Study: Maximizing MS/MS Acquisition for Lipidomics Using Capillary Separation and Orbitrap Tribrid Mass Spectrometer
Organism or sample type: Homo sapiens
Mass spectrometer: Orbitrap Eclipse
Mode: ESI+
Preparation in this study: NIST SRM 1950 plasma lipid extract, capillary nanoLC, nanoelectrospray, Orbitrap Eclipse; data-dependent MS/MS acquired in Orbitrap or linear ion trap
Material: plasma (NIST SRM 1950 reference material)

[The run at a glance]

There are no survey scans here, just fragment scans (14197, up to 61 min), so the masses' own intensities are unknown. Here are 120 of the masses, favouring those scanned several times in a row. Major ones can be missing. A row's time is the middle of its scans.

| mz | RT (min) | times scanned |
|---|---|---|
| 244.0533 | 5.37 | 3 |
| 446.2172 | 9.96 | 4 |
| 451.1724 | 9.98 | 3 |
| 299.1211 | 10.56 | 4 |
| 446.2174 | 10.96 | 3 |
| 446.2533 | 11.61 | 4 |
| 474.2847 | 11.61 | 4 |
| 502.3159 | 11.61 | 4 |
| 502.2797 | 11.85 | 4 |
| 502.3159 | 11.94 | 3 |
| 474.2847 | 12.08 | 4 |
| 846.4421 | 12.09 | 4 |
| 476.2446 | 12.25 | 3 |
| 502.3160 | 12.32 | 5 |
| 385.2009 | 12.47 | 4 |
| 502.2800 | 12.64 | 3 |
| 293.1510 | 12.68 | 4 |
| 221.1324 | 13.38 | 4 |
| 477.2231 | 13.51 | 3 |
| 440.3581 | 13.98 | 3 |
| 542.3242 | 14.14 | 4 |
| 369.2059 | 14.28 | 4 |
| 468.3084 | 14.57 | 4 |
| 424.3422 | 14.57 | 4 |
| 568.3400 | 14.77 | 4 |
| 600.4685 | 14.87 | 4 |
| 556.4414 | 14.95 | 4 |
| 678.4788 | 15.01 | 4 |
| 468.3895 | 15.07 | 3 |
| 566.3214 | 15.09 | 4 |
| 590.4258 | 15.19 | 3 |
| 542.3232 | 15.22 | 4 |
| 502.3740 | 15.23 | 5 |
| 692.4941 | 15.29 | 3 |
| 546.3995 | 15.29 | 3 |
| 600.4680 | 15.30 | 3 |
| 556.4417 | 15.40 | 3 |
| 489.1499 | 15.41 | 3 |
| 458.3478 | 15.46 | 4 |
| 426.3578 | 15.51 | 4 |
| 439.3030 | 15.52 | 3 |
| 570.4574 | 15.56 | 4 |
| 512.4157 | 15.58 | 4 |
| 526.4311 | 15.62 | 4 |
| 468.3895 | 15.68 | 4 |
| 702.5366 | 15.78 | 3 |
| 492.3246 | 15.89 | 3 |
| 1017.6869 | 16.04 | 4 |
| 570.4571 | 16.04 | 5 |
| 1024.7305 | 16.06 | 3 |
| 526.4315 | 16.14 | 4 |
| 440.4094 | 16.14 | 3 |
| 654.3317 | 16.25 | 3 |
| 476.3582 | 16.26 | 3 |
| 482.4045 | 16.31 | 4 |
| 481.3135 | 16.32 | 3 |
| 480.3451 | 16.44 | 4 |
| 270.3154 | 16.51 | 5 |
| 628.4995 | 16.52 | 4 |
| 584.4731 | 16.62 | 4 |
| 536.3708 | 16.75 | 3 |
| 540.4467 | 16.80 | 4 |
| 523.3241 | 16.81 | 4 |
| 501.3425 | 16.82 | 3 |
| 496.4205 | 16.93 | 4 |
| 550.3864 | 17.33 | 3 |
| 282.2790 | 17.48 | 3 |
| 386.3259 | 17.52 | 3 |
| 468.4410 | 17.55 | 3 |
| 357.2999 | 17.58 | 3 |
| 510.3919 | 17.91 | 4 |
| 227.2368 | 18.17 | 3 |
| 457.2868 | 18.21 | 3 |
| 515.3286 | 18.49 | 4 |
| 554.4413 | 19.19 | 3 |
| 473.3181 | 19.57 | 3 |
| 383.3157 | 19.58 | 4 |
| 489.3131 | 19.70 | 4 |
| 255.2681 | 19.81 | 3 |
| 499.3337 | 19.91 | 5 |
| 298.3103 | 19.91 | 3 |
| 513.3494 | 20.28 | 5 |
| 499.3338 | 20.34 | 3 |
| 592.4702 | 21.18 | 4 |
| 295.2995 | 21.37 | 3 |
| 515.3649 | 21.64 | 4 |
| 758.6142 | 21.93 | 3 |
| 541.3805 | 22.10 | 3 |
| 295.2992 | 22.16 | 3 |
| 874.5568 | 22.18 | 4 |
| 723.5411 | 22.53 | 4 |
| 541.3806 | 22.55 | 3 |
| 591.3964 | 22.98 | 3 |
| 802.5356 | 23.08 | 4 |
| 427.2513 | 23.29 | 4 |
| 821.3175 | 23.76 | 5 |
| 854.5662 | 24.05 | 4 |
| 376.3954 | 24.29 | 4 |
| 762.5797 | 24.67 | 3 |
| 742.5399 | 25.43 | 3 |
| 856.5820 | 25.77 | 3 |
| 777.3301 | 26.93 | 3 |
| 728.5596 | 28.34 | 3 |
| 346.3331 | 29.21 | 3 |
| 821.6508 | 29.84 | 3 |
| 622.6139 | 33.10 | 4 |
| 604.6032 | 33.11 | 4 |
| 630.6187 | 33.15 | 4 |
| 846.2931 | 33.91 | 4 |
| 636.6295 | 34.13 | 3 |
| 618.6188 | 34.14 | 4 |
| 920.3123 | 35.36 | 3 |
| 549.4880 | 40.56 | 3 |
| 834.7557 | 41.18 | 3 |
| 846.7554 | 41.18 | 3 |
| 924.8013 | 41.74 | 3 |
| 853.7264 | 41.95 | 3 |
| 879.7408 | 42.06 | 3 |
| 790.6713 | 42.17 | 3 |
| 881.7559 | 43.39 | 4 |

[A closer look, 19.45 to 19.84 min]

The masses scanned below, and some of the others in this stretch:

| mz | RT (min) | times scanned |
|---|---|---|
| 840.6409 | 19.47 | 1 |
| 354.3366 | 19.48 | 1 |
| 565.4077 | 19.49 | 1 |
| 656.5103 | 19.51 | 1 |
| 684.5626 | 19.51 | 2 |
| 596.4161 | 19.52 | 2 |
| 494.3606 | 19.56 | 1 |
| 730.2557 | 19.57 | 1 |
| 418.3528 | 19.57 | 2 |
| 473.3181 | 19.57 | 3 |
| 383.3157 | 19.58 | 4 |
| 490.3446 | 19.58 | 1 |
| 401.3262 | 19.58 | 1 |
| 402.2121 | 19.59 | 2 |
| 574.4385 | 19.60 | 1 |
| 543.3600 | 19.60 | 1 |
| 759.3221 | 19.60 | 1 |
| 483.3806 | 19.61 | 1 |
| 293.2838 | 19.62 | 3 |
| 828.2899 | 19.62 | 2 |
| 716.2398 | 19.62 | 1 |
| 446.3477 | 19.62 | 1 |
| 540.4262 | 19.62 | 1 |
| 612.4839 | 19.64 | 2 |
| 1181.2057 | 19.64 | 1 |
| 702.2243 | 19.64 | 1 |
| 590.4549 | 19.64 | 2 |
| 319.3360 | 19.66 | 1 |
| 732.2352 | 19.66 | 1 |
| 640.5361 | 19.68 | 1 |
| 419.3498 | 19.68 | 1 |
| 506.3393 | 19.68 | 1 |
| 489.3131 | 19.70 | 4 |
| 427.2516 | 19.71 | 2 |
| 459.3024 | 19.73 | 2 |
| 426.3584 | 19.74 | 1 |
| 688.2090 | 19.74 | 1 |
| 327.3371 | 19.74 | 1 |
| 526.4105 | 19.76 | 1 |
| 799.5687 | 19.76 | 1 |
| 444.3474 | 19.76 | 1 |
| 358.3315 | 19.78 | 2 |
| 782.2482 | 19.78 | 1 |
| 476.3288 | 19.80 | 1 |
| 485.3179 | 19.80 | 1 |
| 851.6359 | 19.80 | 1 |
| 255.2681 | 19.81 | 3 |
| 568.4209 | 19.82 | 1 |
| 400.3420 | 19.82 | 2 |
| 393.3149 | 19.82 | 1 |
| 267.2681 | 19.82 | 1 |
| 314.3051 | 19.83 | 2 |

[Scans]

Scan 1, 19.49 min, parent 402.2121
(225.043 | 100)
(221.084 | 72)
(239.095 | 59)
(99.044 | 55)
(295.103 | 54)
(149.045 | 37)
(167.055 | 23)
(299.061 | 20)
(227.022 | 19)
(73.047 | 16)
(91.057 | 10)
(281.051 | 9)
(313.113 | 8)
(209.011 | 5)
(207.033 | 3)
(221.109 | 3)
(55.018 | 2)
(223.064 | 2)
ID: Likely siloxane background ion.

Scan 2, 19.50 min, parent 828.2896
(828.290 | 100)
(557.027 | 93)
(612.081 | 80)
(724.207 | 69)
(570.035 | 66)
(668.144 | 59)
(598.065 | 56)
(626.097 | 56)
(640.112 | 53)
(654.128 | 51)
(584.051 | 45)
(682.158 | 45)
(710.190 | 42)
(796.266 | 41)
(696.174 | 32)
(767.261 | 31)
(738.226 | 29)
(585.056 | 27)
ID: No formula scored well. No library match.

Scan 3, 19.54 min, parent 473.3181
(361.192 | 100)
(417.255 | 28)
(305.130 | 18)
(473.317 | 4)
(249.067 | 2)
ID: Ion formula probably C29H46O3P+. Likely class: Benzene and substituted derivatives.
Peak formulas, by exact mass:
473.317 precursor
417.255 C25H38O3P+ (C4H8 lost)
361.192 C21H30O3P+
305.130 C17H22O3P+

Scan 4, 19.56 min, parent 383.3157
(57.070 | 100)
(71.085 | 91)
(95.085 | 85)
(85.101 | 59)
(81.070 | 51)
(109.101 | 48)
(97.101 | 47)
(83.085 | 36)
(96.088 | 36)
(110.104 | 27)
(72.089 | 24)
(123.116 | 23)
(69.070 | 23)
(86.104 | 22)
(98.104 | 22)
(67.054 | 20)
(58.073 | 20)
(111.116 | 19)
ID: Ion C23H43O4+, likely [M+H-H2O]+ of C23H44O5; structure open. Likely class: Glycerolipids.
Peak formulas, by exact mass:
123.116 C9H15+
111.116 C8H15+
109.101 C8H13+
97.101 C7H13+
95.085 C7H11+
85.101 C6H13+
83.085 C6H11+
81.070 C6H9+
71.085 C5H11+
69.070 C5H9+
67.054 C5H7+
57.070 C4H9+

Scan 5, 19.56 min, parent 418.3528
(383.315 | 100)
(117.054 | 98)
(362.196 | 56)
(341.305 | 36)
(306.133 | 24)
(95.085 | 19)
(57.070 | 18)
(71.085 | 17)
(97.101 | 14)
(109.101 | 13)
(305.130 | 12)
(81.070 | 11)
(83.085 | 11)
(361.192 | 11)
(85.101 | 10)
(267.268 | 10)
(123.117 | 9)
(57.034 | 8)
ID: Comes out with scan 4, and together they fit one molecule, C23H44O5, as [M+H-H2O]+ there and [M+NH4]+ here. That would make the ion C23H48NO5+.
Peak formulas, by exact mass:
383.315 C23H43O4+ (H2O + NH3 lost)
341.305 C21H41O3+ (C2H7NO2 lost)
267.268 C18H35O+
123.117 C9H15+
117.054 C5H9O3+
109.101 C8H13+
97.101 C7H13+
95.085 C7H11+
85.101 C6H13+
83.085 C6H11+
81.070 C6H9+
71.085 C5H11+
57.070 C4H9+
57.034 C3H5O+

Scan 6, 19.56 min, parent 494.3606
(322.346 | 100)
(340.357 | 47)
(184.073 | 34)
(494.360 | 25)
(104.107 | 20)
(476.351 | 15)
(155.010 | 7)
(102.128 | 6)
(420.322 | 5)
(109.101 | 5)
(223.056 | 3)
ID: Likely the lipid LPE O-20:1 (C25H52NO6P, [M+H]+).
Peak formulas, by exact mass:
494.360 precursor
420.322 C22H47NO4P+ (C3H6O2 lost)
340.357 C22H46NO+
322.346 C22H44N+
184.073 C5H15NO4P+
155.010 C3H8O5P+
109.101 C8H13+
104.107 C5H14NO+
102.128 C6H16N+

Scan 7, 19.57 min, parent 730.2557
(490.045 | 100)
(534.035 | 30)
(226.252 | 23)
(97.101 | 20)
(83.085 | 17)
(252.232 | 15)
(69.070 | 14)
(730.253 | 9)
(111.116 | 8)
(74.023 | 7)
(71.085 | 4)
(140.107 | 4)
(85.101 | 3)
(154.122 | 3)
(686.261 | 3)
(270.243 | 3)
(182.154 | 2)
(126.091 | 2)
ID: Level 4: C32H44NO18+.
Peak formulas, by exact mass:
730.253 precursor
534.035 C18H16NO18+
490.045 C17H16NO16+
252.232 C16H30NO+
226.252 C15H32N+
111.116 C8H15+
97.101 C7H13+
83.085 C6H11+
69.070 C5H9+

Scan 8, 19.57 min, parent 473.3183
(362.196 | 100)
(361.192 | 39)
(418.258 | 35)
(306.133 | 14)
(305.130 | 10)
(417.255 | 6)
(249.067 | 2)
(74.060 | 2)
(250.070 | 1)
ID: Ion formula probably C29H46O3P+. This scan alone may not settle the call. Much of the strong signal is not assigned to this ion.

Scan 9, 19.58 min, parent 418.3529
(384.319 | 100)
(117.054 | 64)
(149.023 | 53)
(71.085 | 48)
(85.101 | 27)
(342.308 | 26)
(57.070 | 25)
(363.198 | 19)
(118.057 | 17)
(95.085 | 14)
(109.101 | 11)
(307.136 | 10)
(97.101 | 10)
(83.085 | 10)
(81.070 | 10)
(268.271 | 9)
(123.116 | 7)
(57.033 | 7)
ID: Comes out with scan 4, and the two masses fit one molecule, C23H44O5, as [M+H-H2O]+ there and [M+NH4]+ here. So this ion is probably C23H48NO5+.

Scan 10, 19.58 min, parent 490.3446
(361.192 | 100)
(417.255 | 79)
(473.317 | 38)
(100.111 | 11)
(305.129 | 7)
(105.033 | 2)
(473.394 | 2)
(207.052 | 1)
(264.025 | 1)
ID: Ion formula probably C29H49NO3P+.
Peak formulas, by exact mass:
473.317 C29H46O3P+ (NH3 lost)
417.255 C25H38O3P+ (C4H11N lost)
361.192 C21H30O3P+
305.129 C17H22O3P+

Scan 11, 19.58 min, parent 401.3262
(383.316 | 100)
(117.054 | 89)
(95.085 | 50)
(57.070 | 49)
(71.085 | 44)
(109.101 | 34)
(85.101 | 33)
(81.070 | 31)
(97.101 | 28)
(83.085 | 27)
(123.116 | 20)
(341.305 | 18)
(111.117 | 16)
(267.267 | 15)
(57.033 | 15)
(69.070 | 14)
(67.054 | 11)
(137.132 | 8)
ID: Elutes with scan 4, and the two masses fit one molecule, C23H44O5, as [M+H-H2O]+ there and [M+H]+ here. So this ion is probably C23H45O5+.
Peak formulas, by exact mass:
383.316 C23H43O4+ (H2O lost)
267.267 C18H35O+
137.132 C10H17+
123.116 C9H15+
117.054 C5H9O3+
111.117 C8H15+
109.101 C8H13+
97.101 C7H13+
95.085 C7H11+
85.101 C6H13+
83.085 C6H11+
81.070 C6H9+
71.085 C5H11+
69.070 C5H9+
67.054 C5H7+
57.070 C4H9+
57.033 C3H5O+

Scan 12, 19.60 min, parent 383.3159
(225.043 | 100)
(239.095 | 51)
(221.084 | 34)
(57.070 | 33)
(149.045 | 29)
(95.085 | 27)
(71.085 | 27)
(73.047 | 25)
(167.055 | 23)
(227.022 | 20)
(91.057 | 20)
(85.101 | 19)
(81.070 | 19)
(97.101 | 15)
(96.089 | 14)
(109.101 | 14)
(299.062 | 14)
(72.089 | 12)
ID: The ion is C23H43O4+. This scan alone may not settle the call. Much of the strong signal is not assigned to this ion.

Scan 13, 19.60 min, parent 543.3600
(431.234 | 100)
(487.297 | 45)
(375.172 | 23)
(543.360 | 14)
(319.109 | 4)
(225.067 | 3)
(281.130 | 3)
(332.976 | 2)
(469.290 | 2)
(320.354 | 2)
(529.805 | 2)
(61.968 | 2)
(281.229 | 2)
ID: Ion C33H52O4P+, likely [M+H]+ of C33H51O4P; structure open.
Peak formulas, by exact mass:
543.360 precursor
487.297 C29H44O4P+ (C4H8 lost)
431.234 C25H36O4P+
375.172 C21H28O4P+
Structure candidates for C33H51O4P [M+H]+, most likely first:
CCC(C)OP1(=O)Oc2c(cc(C(C)(C)C)cc2C(C)(C)C)Cc2cc(C(C)(C)C)cc(C(C)(C)C)c2O1 (14%)
something else (86%)

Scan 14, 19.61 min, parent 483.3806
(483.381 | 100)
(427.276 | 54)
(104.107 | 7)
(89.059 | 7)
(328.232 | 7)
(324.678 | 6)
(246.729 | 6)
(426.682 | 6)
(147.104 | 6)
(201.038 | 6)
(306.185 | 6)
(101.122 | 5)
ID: Small ions: 104.107 C5H14NO+, 89.059 C4H9O2+. No formula scored well. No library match.

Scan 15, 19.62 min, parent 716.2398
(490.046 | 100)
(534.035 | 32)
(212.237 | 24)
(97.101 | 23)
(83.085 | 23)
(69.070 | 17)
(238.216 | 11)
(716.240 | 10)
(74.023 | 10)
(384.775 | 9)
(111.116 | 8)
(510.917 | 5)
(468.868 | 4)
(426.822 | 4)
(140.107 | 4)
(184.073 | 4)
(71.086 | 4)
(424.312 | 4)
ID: Level 4: C31H42NO18+.
Peak formulas, by exact mass:
716.240 precursor
534.035 C18H16NO18+
490.046 C17H16NO16+
238.216 C15H28NO+
212.237 C14H30N+
111.116 C8H15+
97.101 C7H13+
83.085 C6H11+
69.070 C5H9+

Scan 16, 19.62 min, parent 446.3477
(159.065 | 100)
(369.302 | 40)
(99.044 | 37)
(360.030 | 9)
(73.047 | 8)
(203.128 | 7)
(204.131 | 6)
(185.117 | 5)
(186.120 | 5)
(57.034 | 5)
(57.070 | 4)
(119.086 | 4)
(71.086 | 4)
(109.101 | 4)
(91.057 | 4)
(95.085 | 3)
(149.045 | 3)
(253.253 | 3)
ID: Ion formula probably C24H48NO6+.
Peak formulas, by exact mass:
203.128 C10H19O4+
185.117 C10H17O3+
159.065 C7H11O4+
99.044 C5H7O2+
57.070 C4H9+
57.034 C3H5O+

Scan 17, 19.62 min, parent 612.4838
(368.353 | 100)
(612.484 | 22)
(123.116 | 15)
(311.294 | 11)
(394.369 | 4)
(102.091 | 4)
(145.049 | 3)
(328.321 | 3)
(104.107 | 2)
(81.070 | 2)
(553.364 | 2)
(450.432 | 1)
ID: Ion formula probably C35H66NO7+.

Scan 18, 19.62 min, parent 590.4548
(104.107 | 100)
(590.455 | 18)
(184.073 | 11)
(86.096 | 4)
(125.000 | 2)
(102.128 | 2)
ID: A weak lead: LPC O-24:2, C32H64NO6P, [M+H]+.
Peak formulas, by exact mass:
590.455 precursor
184.073 C5H15NO4P+
104.107 C5H14NO+
86.096 C5H12N+

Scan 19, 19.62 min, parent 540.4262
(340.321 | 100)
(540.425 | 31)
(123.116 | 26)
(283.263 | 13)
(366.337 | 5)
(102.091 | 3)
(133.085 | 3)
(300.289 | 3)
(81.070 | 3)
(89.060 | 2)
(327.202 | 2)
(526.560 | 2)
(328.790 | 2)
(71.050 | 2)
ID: The ion is C31H58NO6+.
Peak formulas, by exact mass:
540.425 precursor
366.337 C23H44NO2+
340.321 C21H42NO2+
283.263 C18H35O2+
123.116 C9H15+

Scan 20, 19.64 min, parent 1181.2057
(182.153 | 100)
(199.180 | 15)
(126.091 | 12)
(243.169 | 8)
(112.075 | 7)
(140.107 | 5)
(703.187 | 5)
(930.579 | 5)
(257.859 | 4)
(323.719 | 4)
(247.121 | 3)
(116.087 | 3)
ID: Small ions: 140.107 C8H14NO+, 126.091 C7H12NO+, 112.075 C6H10NO+. No formula scored well. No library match.

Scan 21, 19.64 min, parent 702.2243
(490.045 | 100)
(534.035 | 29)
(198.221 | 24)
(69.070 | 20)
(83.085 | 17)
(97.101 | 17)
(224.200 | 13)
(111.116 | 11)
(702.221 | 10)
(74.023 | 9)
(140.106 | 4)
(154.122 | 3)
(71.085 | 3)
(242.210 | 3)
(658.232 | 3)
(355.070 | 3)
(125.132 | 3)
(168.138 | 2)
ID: The ion is best explained as C30H40NO18+.
Peak formulas, by exact mass:
702.221 precursor
534.035 C18H16NO18+
490.045 C17H16NO16+
224.200 C14H26NO+
198.221 C13H28N+
111.116 C8H15+
97.101 C7H13+
83.085 C6H11+
69.070 C5H9+

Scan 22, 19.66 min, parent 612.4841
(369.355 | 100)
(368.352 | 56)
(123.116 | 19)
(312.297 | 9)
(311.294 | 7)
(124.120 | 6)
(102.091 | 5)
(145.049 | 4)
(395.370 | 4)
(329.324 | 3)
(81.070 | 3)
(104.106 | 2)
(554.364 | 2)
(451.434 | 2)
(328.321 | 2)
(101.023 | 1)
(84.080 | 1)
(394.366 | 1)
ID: Ion formula probably C35H66NO7+.

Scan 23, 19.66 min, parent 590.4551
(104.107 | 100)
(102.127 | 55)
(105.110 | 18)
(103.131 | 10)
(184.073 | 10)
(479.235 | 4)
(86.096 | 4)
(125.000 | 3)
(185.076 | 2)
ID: Likely the lipid LPC O-24:2 (C32H64NO6P, [M+H]+).
Peak formulas, by exact mass:
184.073 C5H15NO4P+
104.107 C5H14NO+
102.127 C6H16N+
86.096 C5H12N+

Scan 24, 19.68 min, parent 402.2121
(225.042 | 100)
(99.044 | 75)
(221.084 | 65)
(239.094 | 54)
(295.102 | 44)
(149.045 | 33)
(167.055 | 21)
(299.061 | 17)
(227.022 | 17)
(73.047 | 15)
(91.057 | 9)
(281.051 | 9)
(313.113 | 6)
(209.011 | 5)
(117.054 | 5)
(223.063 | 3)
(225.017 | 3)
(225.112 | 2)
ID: Likely siloxane background ion.

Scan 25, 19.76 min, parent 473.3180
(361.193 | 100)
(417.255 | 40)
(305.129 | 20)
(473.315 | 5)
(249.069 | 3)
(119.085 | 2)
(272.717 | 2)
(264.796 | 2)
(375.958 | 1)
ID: Ion formula probably C29H46O3P+. Likely class: Benzene and substituted derivatives.
Peak formulas, by exact mass:
473.315 precursor
417.255 C25H38O3P+ (C4H8 lost)
361.193 C21H30O3P+
305.129 C17H22O3P+

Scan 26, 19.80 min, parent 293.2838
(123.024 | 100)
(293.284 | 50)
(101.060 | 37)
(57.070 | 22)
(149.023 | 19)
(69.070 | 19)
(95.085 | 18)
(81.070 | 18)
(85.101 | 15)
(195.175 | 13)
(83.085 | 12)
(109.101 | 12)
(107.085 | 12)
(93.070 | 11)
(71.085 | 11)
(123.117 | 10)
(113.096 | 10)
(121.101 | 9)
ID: Small ions: 123.117 C9H15+, 121.101 C9H13+, 113.096 C7H13O+, 109.101 C8H13+, 107.085 C8H11+, 95.085 C7H11+, 93.070 C7H9+, 85.101 C6H13+, 83.085 C6H11+, 81.070 C6H9+, 71.085 C5H11+, 69.070 C5H9+, 57.070 C4H9+. No formula scored well. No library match.

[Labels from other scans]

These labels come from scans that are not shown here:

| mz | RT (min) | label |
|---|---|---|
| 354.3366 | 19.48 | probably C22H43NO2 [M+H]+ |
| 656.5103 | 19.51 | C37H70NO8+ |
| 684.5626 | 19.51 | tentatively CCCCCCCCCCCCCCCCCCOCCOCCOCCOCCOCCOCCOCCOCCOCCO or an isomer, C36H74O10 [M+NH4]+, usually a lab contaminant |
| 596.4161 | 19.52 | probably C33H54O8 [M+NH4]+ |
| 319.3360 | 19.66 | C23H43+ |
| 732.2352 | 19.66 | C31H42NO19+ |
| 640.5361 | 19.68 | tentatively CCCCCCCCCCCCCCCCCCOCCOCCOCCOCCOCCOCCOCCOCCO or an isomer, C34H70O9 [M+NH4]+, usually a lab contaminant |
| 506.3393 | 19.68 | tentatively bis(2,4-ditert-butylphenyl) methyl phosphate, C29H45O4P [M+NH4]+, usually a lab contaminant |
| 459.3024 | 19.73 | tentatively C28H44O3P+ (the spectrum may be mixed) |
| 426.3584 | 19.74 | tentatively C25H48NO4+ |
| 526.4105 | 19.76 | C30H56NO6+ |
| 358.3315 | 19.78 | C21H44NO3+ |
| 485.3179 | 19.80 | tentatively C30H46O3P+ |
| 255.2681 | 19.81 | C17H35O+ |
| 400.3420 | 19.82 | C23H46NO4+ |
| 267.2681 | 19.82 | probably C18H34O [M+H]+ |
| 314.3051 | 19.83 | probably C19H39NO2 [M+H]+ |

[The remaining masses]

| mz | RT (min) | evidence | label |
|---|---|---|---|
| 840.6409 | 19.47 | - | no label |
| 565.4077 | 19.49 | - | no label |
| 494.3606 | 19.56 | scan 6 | likely LPE O-20:1, C25H52NO6P [M+H]+ |
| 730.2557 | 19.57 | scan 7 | C32H44NO18+ |
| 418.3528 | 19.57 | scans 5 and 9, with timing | probably [M+NH4]+ of the molecule that gives 401.3262 (C23H44O5) |
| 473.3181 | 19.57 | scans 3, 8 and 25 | tentatively C29H46O3P+ |
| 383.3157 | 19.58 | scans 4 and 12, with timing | probably [M+H-H2O]+ of the molecule that gives 401.3262 (C23H44O5) |
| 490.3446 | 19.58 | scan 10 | tentatively C29H49NO3P+ |
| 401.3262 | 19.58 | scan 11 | probably C23H44O5 [M+H]+ |
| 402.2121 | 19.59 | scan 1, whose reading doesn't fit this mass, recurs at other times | no label (perhaps background, or a peak's tail) |
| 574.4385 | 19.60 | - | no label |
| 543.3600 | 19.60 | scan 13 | probably C33H51O4P [M+H]+ |
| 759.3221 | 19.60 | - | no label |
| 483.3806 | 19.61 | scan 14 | no label |
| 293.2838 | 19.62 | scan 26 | no label |
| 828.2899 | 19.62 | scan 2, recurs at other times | no label (perhaps background, or a peak's tail) |
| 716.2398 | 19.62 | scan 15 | C31H42NO18+ |
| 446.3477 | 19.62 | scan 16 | tentatively C24H48NO6+ |
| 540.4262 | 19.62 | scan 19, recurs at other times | C31H58NO6+ (perhaps background, or a peak's tail) |
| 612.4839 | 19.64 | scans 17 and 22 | tentatively C35H66NO7+ |
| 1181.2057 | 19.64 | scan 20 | no label |
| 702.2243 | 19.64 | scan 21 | C30H40NO18+ |
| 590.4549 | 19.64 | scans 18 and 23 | likely LPC O-24:2, C32H64NO6P [M+H]+ |
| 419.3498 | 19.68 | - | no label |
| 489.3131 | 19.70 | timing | probably [M+H]+ of the molecule that gives 506.3393 (tentatively bis(2,4-ditert-butylphenyl) methyl phosphate), usually a lab contaminant |
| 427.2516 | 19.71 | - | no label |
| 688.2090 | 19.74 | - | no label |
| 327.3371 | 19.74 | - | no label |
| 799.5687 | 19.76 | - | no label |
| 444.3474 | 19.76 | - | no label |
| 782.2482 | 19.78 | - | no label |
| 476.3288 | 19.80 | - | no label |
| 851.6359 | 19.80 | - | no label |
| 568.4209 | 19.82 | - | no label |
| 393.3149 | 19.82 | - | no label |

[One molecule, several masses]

- At 19.58 min, 3 masses probably come from one molecule, C23H44O5: 401.3262 [M+H]+, 418.3528 [M+NH4]+ and 383.3157 [M+H-H2O]+.
- At 19.68 min, 2 masses probably come from one molecule, tentatively bis(2,4-ditert-butylphenyl) methyl phosphate (C29H45O4P), usually a lab contaminant: 506.3393 [M+NH4]+ and 489.3131 [M+H]+.